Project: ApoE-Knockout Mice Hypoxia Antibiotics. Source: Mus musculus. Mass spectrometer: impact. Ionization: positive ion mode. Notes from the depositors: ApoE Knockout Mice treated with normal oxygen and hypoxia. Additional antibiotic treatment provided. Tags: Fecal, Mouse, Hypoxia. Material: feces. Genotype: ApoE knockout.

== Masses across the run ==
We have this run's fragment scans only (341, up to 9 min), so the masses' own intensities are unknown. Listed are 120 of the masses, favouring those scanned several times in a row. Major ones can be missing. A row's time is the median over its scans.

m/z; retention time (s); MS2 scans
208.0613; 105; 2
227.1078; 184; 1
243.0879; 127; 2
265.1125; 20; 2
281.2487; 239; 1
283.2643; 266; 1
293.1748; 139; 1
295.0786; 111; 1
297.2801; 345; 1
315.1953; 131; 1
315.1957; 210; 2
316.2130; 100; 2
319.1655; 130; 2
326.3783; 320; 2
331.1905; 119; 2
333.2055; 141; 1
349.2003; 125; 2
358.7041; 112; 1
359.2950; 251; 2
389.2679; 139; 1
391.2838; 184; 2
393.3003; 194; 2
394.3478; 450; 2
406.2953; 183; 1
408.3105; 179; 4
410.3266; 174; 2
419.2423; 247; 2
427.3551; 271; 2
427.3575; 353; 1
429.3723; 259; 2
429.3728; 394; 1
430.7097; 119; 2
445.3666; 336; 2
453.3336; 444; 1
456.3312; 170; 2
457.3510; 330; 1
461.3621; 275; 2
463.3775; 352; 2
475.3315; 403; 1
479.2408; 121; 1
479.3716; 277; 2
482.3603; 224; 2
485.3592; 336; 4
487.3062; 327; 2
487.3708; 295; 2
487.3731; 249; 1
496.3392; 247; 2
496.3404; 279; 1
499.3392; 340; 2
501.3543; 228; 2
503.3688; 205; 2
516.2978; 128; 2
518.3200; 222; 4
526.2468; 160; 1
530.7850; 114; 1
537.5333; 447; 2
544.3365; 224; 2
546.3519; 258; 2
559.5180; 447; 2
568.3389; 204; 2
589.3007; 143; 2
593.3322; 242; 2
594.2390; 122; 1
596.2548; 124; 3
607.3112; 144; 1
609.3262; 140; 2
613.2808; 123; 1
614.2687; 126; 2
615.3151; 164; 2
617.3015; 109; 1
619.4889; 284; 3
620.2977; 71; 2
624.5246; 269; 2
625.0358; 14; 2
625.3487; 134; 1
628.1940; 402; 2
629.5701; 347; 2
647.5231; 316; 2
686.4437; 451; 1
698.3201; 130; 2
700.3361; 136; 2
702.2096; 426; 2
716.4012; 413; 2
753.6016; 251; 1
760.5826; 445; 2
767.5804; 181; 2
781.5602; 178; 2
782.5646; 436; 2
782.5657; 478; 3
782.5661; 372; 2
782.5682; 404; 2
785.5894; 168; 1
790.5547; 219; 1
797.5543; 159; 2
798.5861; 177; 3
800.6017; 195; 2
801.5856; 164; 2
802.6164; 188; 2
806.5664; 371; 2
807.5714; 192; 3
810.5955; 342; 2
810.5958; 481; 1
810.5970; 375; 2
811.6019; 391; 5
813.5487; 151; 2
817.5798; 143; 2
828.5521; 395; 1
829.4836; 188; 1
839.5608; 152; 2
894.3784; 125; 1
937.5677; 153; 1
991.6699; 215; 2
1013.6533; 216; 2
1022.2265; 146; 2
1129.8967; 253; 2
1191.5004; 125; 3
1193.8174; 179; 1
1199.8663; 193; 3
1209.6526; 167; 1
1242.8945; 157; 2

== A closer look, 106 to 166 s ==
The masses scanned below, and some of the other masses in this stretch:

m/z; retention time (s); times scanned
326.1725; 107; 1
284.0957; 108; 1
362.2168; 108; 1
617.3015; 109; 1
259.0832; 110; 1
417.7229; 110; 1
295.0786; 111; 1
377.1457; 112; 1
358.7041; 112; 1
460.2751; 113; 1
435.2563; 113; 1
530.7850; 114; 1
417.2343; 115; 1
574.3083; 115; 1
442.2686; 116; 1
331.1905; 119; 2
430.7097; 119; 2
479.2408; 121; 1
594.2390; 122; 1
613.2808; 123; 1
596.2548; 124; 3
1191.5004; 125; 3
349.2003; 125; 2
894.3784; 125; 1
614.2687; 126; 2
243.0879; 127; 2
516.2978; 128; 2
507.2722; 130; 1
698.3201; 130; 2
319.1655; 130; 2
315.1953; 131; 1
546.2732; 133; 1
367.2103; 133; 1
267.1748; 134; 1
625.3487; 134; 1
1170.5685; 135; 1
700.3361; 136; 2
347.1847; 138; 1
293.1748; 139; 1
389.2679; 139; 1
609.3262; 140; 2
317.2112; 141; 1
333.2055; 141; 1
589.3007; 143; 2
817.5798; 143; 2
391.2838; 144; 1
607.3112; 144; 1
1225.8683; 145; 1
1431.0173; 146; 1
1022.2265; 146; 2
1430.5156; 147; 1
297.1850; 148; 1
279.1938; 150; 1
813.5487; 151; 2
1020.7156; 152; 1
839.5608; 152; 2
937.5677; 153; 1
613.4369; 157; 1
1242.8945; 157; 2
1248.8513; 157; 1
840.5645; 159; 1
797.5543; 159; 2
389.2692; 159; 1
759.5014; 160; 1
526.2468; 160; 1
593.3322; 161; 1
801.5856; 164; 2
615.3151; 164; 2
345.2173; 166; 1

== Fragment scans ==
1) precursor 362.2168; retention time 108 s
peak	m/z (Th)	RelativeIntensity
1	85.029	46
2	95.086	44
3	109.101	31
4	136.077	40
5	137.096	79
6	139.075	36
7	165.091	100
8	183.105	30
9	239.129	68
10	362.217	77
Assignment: Likely the lipid CAR 10:1;O3 (C17H31NO7, [M+H]+).
Peaks:
  85.029: C4H5O2+
  95.086: C7H11+
  109.101: C8H13+
  137.096: C9H13O+
  139.075: C8H11O2+
  165.091: C10H13O2+
  362.217: precursor

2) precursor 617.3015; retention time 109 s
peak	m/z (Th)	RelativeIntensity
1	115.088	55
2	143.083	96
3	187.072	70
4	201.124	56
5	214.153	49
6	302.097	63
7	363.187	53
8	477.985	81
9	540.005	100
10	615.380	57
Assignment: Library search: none. No formula scored well.

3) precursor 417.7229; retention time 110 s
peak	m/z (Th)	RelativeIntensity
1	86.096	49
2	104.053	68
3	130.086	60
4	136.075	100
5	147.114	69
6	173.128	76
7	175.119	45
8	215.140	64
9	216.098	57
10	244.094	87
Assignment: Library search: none. No formula scored well. Low-mass fragments fit 86.096 C5H12N+. Possible markers: 86.096 (leucine or isoleucine immonium).

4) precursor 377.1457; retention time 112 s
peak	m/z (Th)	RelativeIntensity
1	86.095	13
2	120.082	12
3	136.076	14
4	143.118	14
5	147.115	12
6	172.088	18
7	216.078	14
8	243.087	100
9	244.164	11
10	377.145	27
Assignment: Tentatively Riboflavin, Cc1cc2nc3c(=O)[nH]c(=O)nc-3n(CC(O)C(O)C(O)CO)c2cc1C (C17H20N4O6, [M+H]+). Likely class: Pteridines and derivatives.
Possible structures for C17H20N4O6 [M+H]+ (probability):
  Riboflavin, Cc1cc2nc3c(=O)[nH]c(=O)nc-3n(CC(O)C(O)C(O)CO)c2cc1C 0.66
  Cc1cc2nc(-c3nnco3)c(=O)n(CC(O)C(O)C(O)CO)c2cc1C 0.09
  Cc1cc2nc3[nH]c(=O)n(CC(O)C(O)C(O)CO)c(=O)c3nc2cc1C 0.06
  Cc1cc2nc3c(=O)[nH]c(=O)[nH]c3nc2cc1CCC(O)C(O)C(O)CO 0.03
  other 0.16
Peaks:
  120.082: C8H10N+
  136.076: C8H10NO+
  143.118: C7H15N2O+
  172.088: C10H10N3+
  216.078: C11H10N3O2+
  377.145: precursor

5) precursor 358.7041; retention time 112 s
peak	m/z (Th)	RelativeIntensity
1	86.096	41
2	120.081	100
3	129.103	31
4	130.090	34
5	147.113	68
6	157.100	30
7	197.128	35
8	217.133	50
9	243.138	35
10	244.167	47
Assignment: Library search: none. No formula scored well. Low-mass fragments fit 147.113 C6H15N2O2+, 120.081 C8H10N+, 86.096 C5H12N+. Possible markers: 120.081 (phenylalanine immonium), 86.096 (leucine or isoleucine immonium).

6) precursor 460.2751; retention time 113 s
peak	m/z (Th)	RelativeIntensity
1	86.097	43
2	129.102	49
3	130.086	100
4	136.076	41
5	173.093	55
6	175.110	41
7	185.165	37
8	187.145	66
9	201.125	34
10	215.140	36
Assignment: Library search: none. No formula scored well. Low-mass fragments fit 86.097 C5H12N+. Possible markers: 86.097 (leucine or isoleucine immonium).

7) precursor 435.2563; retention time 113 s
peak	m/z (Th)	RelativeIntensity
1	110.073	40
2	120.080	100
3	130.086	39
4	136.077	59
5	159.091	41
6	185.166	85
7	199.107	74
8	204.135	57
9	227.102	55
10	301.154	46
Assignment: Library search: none. No formula scored well.

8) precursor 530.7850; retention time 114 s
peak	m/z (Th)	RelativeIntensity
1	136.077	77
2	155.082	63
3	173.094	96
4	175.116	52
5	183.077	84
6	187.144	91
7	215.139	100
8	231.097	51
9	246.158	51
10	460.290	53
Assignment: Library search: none. No formula scored well.

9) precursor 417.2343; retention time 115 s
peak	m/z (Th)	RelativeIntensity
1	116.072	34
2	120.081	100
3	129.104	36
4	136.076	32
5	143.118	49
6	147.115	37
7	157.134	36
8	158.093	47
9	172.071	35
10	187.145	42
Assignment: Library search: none. Candidate ion formulas, none certain: C18H33N4O7+ 0.08. Low-mass fragments fit 172.071 C6H10N3O3+, 129.104 C6H13N2O+, 120.081 C8H10N+, 116.072 C5H10NO2+. Possible markers: 120.081 (phenylalanine immonium).

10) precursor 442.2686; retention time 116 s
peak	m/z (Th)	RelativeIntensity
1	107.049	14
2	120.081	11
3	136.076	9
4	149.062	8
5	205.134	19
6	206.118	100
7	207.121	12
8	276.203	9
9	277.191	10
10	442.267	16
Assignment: Ion C25H36N3O4+, likely [M+H]+ of C25H35N3O4; structure open. Likely class: Phenols.
Possible structures for C25H35N3O4 [M+H]+ (probability):
  NCCCCN(CCCNC(=O)CCc1ccc(O)cc1)C(=O)CCc1ccc(O)cc1 (in silico) 0.11
  O=C(CCc1ccc(O)cc1)NCCCCNCCCNC(=O)CCc1ccc(O)cc1 (in silico) 0.05
  other 0.84
Peaks:
  107.049: C7H7O+
  120.081: C8H10N+
  136.076: C8H10NO+
  149.062: C9H9O2+
  205.134: C12H17N2O+
  206.118: C12H16NO2+
  277.191: C16H25N2O2+
  442.267: precursor

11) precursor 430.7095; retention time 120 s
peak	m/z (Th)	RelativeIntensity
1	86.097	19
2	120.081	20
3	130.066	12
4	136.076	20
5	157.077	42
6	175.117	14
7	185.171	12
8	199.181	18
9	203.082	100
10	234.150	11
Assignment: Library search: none. No formula scored well. Low-mass fragments fit 130.066 C9H8N+, 86.097 C5H12N+. Possible markers: 86.097 (leucine or isoleucine immonium).

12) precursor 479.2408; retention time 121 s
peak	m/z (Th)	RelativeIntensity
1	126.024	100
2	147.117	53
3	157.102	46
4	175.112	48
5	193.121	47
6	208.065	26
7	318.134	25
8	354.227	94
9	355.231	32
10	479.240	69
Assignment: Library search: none. No formula scored well. Low-mass fragments fit 157.102 C12H13+.

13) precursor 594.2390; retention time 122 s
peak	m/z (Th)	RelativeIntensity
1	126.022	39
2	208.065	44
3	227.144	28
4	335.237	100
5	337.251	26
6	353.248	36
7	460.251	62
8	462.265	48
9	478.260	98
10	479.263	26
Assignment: Ion C26H44NO10S2+, likely [M+H]+ of C26H43NO10S2; structure open. Likely class: Steroids and steroid derivatives.
Possible structures for C26H43NO10S2 [M+H]+ (probability):
  CC(CCC(=O)NCCS(=O)(=O)O)C1CCC2C3C(=O)CC4CC(OS(=O)(=O)O)CCC4(C)C3CC(O)C12C (in silico) 0.04
  CC(CCC(=O)NCCS(=O)(=O)O)C1CCC2C3C(OS(=O)(=O)O)CC4CC(=O)CCC4(C)C3CC(O)C12C (in silico) 0.03
  CC(CCC(=O)NCCS(=O)(=O)O)C1CCC2C3C(O)CC4CC(=O)CCC4(C)C3CC(OS(=O)(=O)O)C12C (in silico) 0.03
  other 0.90
Peaks:
  126.022: C2H8NO3S+
  208.065: C7H14NO4S+
  227.144: C16H19O+
  335.237: C24H31O+
  337.251: C24H33O+
  353.248: C24H33O2+

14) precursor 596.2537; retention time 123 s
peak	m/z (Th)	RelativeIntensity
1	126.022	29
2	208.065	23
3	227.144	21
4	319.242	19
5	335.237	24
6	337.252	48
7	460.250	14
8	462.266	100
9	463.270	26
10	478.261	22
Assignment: [M+H]+ of C26H45NO10S2; a weak lead is 3-Sulfocholyltaurine, CC(CCC(=O)NCCS(=O)(=O)O)C1CCC2C3C(O)CC4CC(OS(=O)(=O)O)CCC4(C)C3CC(O)C12C or something close to it. Likely class: Steroids and steroid derivatives.
Possible structures for C26H45NO10S2 [M+H]+ (probability):
  3-Sulfocholyltaurine, CC(CCC(=O)NCCS(=O)(=O)O)C1CCC2C3C(O)CC4CC(OS(=O)(=O)O)CCC4(C)C3CC(O)C12C 0.40
  CC(CCC(=O)NCCS(=O)(=O)O)C1CCC2C3C(OS(=O)(=O)O)CC4CC(O)CCC4(C)C3CC(O)C12C 0.13
  CC(CCC(=O)NCCS(=O)(=O)O)C1CCC2C3C(OS(=O)(=O)O)C(O)C4CC(O)CCC4(C)C3CCC12C 0.06
  other 0.41
Peaks:
  126.022: C2H8NO3S+
  208.065: C7H14NO4S+
  227.144: C16H19O+
  319.242: C24H31+
  335.237: C24H31O+
  337.252: C24H33O+

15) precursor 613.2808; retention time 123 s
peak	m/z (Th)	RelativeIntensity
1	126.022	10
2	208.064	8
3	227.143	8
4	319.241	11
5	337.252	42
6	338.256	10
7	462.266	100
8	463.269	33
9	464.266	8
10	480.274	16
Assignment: Comes out with scan 14, and together they fit one molecule, C26H45NO10S2, as [M+H]+ there and [M+NH4]+ here. [M+NH4]+ of C26H45NO10S2; a weak lead is 3-Sulfocholyltaurine, CC(CCC(=O)NCCS(=O)(=O)O)C1CCC2C3C(O)CC4CC(OS(=O)(=O)O)CCC4(C)C3CC(O)C12C or something close to it. Likely class: Steroids and steroid derivatives.
Possible structures for C26H45NO10S2 [M+NH4]+ (probability):
  3-Sulfocholyltaurine, CC(CCC(=O)NCCS(=O)(=O)O)C1CCC2C3C(O)CC4CC(OS(=O)(=O)O)CCC4(C)C3CC(O)C12C 0.28
  CC(CCC(=O)NCCS(=O)(=O)O)C1CCC2C3C(OS(=O)(=O)O)CC4CC(O)CCC4(C)C3CC(O)C12C 0.14
  CC(CCC(=O)NCCS(=O)(=O)O)C1CCC2C3C(O)CC4CC(O)CCC4(C)C3CC(OS(=O)(=O)O)C12C (in silico) 0.03
  other 0.55
Peaks:
  126.022: C2H8NO3S+
  208.064: C7H14NO4S+
  227.143: C16H19O+

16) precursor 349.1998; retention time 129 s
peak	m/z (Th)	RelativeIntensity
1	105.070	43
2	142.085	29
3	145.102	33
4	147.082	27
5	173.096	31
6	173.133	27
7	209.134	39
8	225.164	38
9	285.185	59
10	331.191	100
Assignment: Ion C20H29O5+, likely [M+H]+ of C20H28O5; structure open.
Peaks:
  105.070: C8H9+
  145.102: C11H13+
  147.082: C10H11O+
  173.096: C12H13O+
  173.133: C13H17+
  225.164: C17H21+
  285.185: C19H25O2+ (loss of CH2O2 + H2O)
  331.191: C20H27O4+ (loss of H2O)

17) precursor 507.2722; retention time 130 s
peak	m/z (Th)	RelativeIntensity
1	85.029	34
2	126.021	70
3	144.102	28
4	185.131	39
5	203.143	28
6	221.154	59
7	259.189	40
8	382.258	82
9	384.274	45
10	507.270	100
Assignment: Best ion formula, uncertain: C23H43N2O8S+.
Possible structures for C23H42N2O8S [M+H]+ (probability):
  C[N+](C)(C)CC(CC(=O)[O-])OC(=O)CCCCCCCC=CCCCC(=O)NCCS(=O)(=O)O (in silico) 0.18
  other 0.82
Peaks:
  85.029: C4H5O2+
  144.102: C7H14NO2+
  203.143: C14H19O+
  221.154: C14H21O2+
  259.189: C14H27O4+
  384.274: C21H38NO5+
  507.270: precursor

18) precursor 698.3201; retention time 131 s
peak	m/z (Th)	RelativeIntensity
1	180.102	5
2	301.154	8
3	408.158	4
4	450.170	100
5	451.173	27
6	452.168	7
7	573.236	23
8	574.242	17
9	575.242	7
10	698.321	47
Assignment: Ion C35H48N5O8S+, likely [M+H]+ of C35H47N5O8S; structure open.
Possible structures for C35H47N5O8S [M+H]+ (probability):
  C=CC1=C(C)C(Cc2[nH]c(Cc3[nH]c(CC4NC(=O)C(CC)=C4C)c(C)c3CCC(=O)O)c(CCC(=O)NCCS(=O)(=O)O)c2C)NC1=O (in silico) 0.15
  other 0.85
Peaks:
  180.102: C10H14NO2+
  698.321: precursor

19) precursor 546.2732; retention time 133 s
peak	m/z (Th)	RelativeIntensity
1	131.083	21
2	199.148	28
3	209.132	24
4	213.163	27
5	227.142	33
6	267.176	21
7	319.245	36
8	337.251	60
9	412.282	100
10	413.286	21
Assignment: Best ion formula, uncertain: C26H44NO9S+. Likely class: Steroids and steroid derivatives.
Possible structures for C26H43NO9S [M+H]+ (probability):
  CC(CCC(=O)NCC(=O)O)C1CCC2C3C(O)CC4CC(OS(=O)(=O)O)CCC4(C)C3CC(O)C12C 0.23
  CC(CCC(=O)NCC(=O)O)C1CCC2C3C(OS(=O)(=O)O)CC4CC(O)CCC4(C)C3CC(O)C12C 0.22
  Cholane glycine derivative, CC(CCC(=O)NCC(=O)O)C1CCC2C3C(O)CC4CC(O)CCC4(C)C3CC(OS(=O)(=O)O)C12C 0.05
  other 0.50
Peaks:
  199.148: C15H19+
  209.132: C16H17+
  213.163: C16H21+
  227.142: C16H19O+
  337.251: C24H33O+

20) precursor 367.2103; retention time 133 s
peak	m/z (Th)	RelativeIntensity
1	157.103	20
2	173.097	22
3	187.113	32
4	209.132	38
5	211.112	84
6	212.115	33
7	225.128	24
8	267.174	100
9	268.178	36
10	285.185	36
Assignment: Ion C20H31O6+, likely [M+H]+ of C20H30O6; structure open.
Possible structures for C20H30O6 [M+H]+ (probability):
  Geopyxin F, CC1(C(=O)O)CCC(O)C2(C)C1CC(O)C13CC(CCC12)C(CO)C3=O 0.07
  Coetsanoic acid, CC1C(=O)C23C(O)CC4C(C)(C(=O)O)CCCC4(C)C2CC(O)C1C3O 0.05
  other 0.88
Peaks:
  157.103: C12H13+
  173.097: C12H13O+
  187.113: C13H15O+
  267.174: C19H23O+
  285.185: C19H25O2+

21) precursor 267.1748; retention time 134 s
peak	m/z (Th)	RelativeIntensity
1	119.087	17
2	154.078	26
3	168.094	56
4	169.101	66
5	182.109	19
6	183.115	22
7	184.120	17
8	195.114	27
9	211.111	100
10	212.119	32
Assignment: Best ion formula, uncertain: C19H23O+.
Peaks:
  119.087: C9H11+
  169.101: C13H13+ (loss of C6H10O)
  211.111: C15H15O+ (loss of C4H8)

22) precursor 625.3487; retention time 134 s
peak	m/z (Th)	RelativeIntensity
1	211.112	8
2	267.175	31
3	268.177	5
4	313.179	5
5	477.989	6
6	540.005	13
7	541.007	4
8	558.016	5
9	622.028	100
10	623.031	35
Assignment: Best ion formula, uncertain: C40H49O6+. A better scan would help confirm this. Some main peaks are unassigned, so the spectrum may be mixed.

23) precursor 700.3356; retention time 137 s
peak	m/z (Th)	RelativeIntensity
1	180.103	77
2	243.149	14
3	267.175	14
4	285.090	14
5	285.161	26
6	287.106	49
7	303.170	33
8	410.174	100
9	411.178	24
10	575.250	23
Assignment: Ion C35H50N5O8S+, likely [M+H]+ of C35H49N5O8S; structure open. Likely class: Tetrapyrroles and derivatives.
Possible structures for C35H49N5O8S [M+H]+ (probability):
  CCC1=C(C)C(Cc2[nH]c(Cc3[nH]c(CC4NC(=O)C(C)=C4CC)c(C)c3CCC(=O)O)c(CCC(=O)NCCS(=O)(=O)O)c2C)NC1=O (in silico) 0.06
  CCC1=C(C)C(Cc2[nH]c(Cc3[nH]c(CC4NC(=O)C(C)=C4CC)c(C)c3CCC(=O)NCCS(=O)(=O)O)c(CCC(=O)O)c2C)NC1=O (in silico) 0.05
  other 0.89
Peaks:
  180.103: C10H14NO2+
  243.149: C15H19N2O+
  303.170: C17H23N2O3+

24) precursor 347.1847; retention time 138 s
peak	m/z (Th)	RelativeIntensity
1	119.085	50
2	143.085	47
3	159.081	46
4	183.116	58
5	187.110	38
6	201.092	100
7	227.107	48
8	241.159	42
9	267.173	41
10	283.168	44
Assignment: The ion is C20H27O5+.
Possible structures for C20H26O5 [M+H]+ (probability):
  Sphaeropsidin a, C=CC1(C)C=C2C(=O)C3(O)OC(=O)C4(CCCC(C)(C)C34)C2(O)CC1 0.06
  CC12CCC3(O)C(=CC4OC(=O)C5(C)CCCC3(C)C45)C1OC(=O)C2 0.06
  CC12C(=O)CCC3(C)C4CCC5(C)C(O)COC5C4=CC(OC1=O)C23 0.04
  other 0.84
Peaks:
  119.085: C9H11+
  143.085: C11H11+
  159.081: C11H11O+
  183.116: C14H15+
  201.092: C13H13O2+
  227.107: C15H15O2+
  241.159: C17H21O+
  267.173: C19H23O+ (loss of CH4O4)

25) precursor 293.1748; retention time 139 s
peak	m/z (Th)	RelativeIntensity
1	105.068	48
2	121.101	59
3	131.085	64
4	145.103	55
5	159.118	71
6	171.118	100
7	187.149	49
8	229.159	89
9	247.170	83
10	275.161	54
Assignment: Ion C17H25O4+, likely [M+H]+ of C17H24O4; structure open.
Possible structures for C17H24O4 [M+H]+ (probability):
  Aquilarabietic acid K, CC1(C(=O)O)CCCC2(C)C3CCC(=O)CC3C(=O)CC12 0.37
  CC1(C(=O)O)CCCC2(C)C3CCC(=O)C(O)=C3CCC12 0.06
  CC1(C(=O)O)CCCC2(C)C1CCC13OC1C(=O)CCC23 0.04
  other 0.53
Peaks:
  121.101: C9H13+
  131.085: C10H11+
  159.118: C12H15+
  171.118: C13H15+
  187.149: C14H19+
  229.159: C16H21O+ (loss of CH2O2 + H2O)
  247.170: C16H23O2+ (loss of CH2O2)

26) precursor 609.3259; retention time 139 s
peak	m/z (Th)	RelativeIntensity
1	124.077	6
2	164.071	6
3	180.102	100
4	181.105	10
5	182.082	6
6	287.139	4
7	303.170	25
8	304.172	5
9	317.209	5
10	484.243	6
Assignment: Ion C33H45N4O7+, likely [M+H]+ of C33H44N4O7; structure open. Likely class: Tetrapyrroles and derivatives.
Peaks:
  124.077: C7H10NO+
  164.071: C9H10NO2+
  180.102: C10H14NO2+
  182.082: C9H12NO3+
  287.139: C16H19N2O3+
  303.170: C17H23N2O3+
  317.209: C15H29N2O5+
  484.243: C26H34N3O6+

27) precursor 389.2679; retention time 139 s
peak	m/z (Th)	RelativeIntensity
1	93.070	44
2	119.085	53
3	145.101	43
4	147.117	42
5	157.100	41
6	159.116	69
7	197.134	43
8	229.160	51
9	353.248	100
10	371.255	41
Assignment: Ion C24H37O4+, likely [M+H-2H2O]+ of C24H40O6; structure open. Likely class: Steroids and steroid derivatives.
Possible structures (probability):
  3beta,7alpha,12alpha-Trihydroxychol-5-en-24-oic Acid, CC(CCC(=O)O)C1CCC2C3C(O)C=C4CC(O)CCC4(C)C3CC(O)C12C as [M+H-H2O]+ 0.11
  CC(CCC(=O)O)C1CCC2C3C(O)C(O)C4CC(O)CCC4(C)C3CC(O)C12C as [M+H-2H2O]+ 0.05
  CC(CCC(=O)O)C1CCC2C3C(=O)C(O)C4CC(O)CCC4(C)C3CCC12C as [M+H-H2O]+ 0.04
  other 0.80
Peaks:
  93.070: C7H9+
  119.085: C9H11+
  145.101: C11H13+
  147.117: C11H15+
  197.134: C15H17+
  229.160: C16H21O+
  353.248: C24H33O2+ (loss of 2 H2O)

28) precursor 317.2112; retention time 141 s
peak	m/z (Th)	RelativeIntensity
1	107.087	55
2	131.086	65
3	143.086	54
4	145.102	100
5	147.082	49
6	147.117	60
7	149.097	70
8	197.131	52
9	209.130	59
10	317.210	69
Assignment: The ion is C20H29O3+.
Peaks:
  131.086: C10H11+
  143.086: C11H11+
  145.102: C11H13+
  147.082: C10H11O+
  147.117: C11H15+
  149.097: C10H13O+
  317.210: precursor

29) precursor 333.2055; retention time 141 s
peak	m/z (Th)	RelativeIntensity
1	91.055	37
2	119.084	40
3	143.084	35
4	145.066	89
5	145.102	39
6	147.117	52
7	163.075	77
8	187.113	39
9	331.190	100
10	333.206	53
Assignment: The ion is C20H29O4+.
Peaks:
  91.055: C7H7+
  145.066: C10H9O+
  145.102: C11H13+
  147.117: C11H15+
  163.075: C10H11O2+
  187.113: C13H15O+
  333.206: precursor

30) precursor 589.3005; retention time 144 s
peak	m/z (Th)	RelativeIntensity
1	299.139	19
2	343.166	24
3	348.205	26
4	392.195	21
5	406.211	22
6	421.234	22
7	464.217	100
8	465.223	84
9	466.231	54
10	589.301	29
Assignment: Ion C33H41N4O6+, likely [M+H]+ of C33H40N4O6; structure open. Likely class: Tetrapyrroles and derivatives.
Possible structures for C33H40N4O6 [M+H]+ (probability):
  CC=C1C(=CC2=NC(=Cc3[nH]c(CC4NC(=O)C(CC)=C4C)c(C)c3CCC(=O)O)C(CCC(=O)O)=C2C)NC(=O)C1C (in silico) 0.13
  other 0.87
Peaks:
  299.139: C17H19N2O3+
  343.166: C19H23N2O4+
  421.234: C22H33N2O6+
  464.217: C26H30N3O5+
  589.301: precursor

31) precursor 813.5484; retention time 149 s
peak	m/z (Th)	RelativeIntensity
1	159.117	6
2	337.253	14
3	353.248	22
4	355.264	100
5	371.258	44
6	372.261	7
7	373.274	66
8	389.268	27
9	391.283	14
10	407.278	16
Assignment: Best ion formula, uncertain: C48H77O10+. A better scan would help confirm this.
Possible structures for C24H38O5 [2M+H]+ (probability):
  CC(CCC(=O)O)C1CCC2C3C(O)C(=O)C4CC(O)CCC4(C)C3CCC12C 0.10
  other 0.90
Peaks:
  159.117: C12H15+
  337.253: C24H33O+
  353.248: C24H33O2+
  355.264: C24H35O2+
  371.258: C24H35O3+
  373.274: C24H37O3+
  389.268: C24H37O4+
  391.283: C24H39O4+
  407.278: C24H39O5+

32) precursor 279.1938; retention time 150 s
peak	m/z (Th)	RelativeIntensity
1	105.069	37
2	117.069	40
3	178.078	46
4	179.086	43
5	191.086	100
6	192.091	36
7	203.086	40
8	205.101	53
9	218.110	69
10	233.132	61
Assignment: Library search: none. No formula scored well.

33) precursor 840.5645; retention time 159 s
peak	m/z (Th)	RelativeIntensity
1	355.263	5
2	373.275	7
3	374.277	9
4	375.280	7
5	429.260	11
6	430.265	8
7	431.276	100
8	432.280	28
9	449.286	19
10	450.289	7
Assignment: Best ion formula, uncertain: C48H80NaO10+. What was isolated is the M+1 isotope of that ion.

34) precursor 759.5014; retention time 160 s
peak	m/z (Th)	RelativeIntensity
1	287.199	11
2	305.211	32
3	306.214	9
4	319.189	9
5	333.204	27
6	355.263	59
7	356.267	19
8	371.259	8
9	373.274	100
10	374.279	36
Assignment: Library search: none. No formula scored well.

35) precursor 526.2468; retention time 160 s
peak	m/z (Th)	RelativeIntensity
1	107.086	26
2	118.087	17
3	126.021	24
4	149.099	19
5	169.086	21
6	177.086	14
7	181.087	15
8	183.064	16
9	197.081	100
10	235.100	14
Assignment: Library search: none. No formula scored well. Low-mass fragments fit 118.087 C5H12NO2+, 107.086 C8H11+.

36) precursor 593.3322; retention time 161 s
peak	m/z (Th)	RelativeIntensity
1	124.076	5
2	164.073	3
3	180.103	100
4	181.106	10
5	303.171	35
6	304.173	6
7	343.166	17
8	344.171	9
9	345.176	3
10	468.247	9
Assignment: Tentatively Urobilinogen, CCC1=C(C)C(Cc2[nH]c(Cc3[nH]c(CC4NC(=O)C(C)=C4CC)c(C)c3CCC(=O)O)c(CCC(=O)O)c2C)NC1=O (C33H44N4O6, [M+H]+). Likely class: Tetrapyrroles and derivatives.
Possible structures for C33H44N4O6 [M+H]+ (probability):
  Urobilinogen, CCC1=C(C)C(Cc2[nH]c(Cc3[nH]c(CC4NC(=O)C(C)=C4CC)c(C)c3CCC(=O)O)c(CCC(=O)O)c2C)NC1=O 0.69
  CCC1=C(C)C(Cc2[nH]c(Cc3[nH]c(CC4NC(=O)C(CC)=C4C)c(C)c3CCC(=O)O)c(CCC(=O)O)c2C)NC1=O 0.06
  other 0.25
Peaks:
  124.076: C7H10NO+
  180.103: C10H14NO2+
  303.171: C17H23N2O3+
  343.166: C19H23N2O4+
  468.247: C26H34N3O5+

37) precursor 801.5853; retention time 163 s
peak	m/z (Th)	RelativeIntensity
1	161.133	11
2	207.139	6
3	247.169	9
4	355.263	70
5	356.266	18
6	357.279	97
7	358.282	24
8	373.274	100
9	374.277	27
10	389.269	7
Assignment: Best ion formula, uncertain: C48H81O9+. A better scan would help confirm this.
Possible structures for C48H80O9 [M+H]+ (probability):
  CC(CCC(=O)O)C1CCC(C)C2C(O)CC3CC(OC(=O)CCC(C)C4CCC5C6C(O)CC7CC(O)CCC7(C)C6CC(O)C45C)CCC3(C)C2CC(O)C1 0.25
  other 0.75
Peaks:
  161.133: C12H17+
  207.139: C13H19O2+
  247.169: C16H23O2+
  355.263: C24H35O2+
  357.279: C24H37O2+
  373.274: C24H37O3+
  389.269: C24H37O4+

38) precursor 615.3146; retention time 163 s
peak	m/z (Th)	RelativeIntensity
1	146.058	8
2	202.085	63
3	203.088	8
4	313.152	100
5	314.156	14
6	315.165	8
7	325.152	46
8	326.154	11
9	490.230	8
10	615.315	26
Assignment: Appears at about the same time as scan 36, and together they fit one molecule, C33H44N4O6, as [M+H]+ there and [M+Na]+ here. [M+Na]+ of C33H44N4O6, probably Urobilinogen, CCC1=C(C)C(Cc2[nH]c(Cc3[nH]c(CC4NC(=O)C(C)=C4CC)c(C)c3CCC(=O)O)c(CCC(=O)O)c2C)NC1=O.
Possible structures for C33H44N4O6 [M+Na]+ (probability):
  Urobilinogen, CCC1=C(C)C(Cc2[nH]c(Cc3[nH]c(CC4NC(=O)C(C)=C4CC)c(C)c3CCC(=O)O)c(CCC(=O)O)c2C)NC1=O 0.71
  CCC1=C(C)C(Cc2[nH]c(Cc3[nH]c(CC4NC(=O)C(CC)=C4C)c(C)c3CCC(=O)O)c(CCC(=O)O)c2C)NC1=O 0.08
  other 0.21
Peaks:
  490.230: C26H33N3NaO5+
  615.315: precursor

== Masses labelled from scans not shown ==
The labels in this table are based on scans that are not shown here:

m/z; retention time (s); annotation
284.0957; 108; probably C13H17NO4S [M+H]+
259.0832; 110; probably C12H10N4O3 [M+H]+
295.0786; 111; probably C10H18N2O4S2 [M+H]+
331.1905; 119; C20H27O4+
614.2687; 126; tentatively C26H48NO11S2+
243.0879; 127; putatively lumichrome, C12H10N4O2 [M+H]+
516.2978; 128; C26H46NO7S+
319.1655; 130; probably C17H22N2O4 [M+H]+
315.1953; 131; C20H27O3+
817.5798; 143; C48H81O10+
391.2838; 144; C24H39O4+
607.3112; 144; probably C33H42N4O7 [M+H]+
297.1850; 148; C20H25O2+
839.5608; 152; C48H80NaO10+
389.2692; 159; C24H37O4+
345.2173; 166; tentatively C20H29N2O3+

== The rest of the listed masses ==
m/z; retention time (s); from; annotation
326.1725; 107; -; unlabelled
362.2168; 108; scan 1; likely CAR 10:1;O3, C17H31NO7 [M+H]+
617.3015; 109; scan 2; unlabelled
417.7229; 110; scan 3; unlabelled
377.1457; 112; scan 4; tentatively Riboflavin, C17H20N4O6 [M+H]+
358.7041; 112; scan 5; unlabelled
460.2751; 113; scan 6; unlabelled
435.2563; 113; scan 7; unlabelled
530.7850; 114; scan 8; unlabelled
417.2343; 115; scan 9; unlabelled
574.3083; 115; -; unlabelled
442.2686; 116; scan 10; probably C25H35N3O4 [M+H]+
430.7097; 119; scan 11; unlabelled
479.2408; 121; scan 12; unlabelled
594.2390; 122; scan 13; probably C26H43NO10S2 [M+H]+
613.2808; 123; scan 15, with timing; probably [M+NH4]+ of the molecule that gives 596.2548 (tentatively 3-Sulfocholyltaurine or an isomer)
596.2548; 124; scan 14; tentatively 3-Sulfocholyltaurine or an isomer, C26H45NO10S2 [M+H]+
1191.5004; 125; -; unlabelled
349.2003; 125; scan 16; probably C20H28O5 [M+H]+
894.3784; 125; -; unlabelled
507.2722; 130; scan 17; tentatively C23H43N2O8S+
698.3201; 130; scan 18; probably C35H47N5O8S [M+H]+
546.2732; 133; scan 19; tentatively C26H44NO9S+
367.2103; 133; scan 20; probably C20H30O6 [M+H]+
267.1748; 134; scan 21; tentatively C19H23O+
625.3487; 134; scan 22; tentatively C40H49O6+ (the spectrum may be mixed)
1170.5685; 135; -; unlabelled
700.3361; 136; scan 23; probably C35H49N5O8S [M+H]+
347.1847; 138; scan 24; C20H27O5+
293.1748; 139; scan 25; probably C17H24O4 [M+H]+
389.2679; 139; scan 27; probably C24H40O6 [M+H-2H2O]+
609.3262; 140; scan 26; probably C33H44N4O7 [M+H]+
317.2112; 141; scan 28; C20H29O3+
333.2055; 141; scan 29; C20H29O4+
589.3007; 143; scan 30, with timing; probably [M+H-H2O]+ of the molecule that gives 607.3112 (C33H42N4O7)
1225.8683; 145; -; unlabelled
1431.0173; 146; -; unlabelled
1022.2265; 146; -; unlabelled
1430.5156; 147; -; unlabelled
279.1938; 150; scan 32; unlabelled
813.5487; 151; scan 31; tentatively C48H77O10+
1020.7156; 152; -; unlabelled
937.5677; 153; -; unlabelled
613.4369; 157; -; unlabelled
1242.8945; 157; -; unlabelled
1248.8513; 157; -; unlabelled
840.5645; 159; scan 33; perhaps an isotope peak of C48H80NaO10+
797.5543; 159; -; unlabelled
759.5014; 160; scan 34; unlabelled
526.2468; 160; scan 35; unlabelled
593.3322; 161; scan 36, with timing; probably [M+H]+ of the molecule that gives 615.3151 (likely Urobilinogen)
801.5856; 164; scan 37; tentatively C48H81O9+
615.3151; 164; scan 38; likely Urobilinogen, C33H44N4O6 [M+Na]+

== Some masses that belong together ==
- At 124 s, 2 masses probably come from one molecule, tentatively 3-Sulfocholyltaurine or an isomer (C26H45NO10S2): 596.2548 [M+H]+ and 613.2808 [M+NH4]+.
- At 144 s, 2 masses probably come from one molecule, C33H42N4O7: 607.3112 [M+H]+ and 589.3007 [M+H-H2O]+.
- At 164 s, 2 masses probably come from one molecule, likely Urobilinogen (C33H44N4O6): 615.3151 [M+Na]+ and 593.3322 [M+H]+.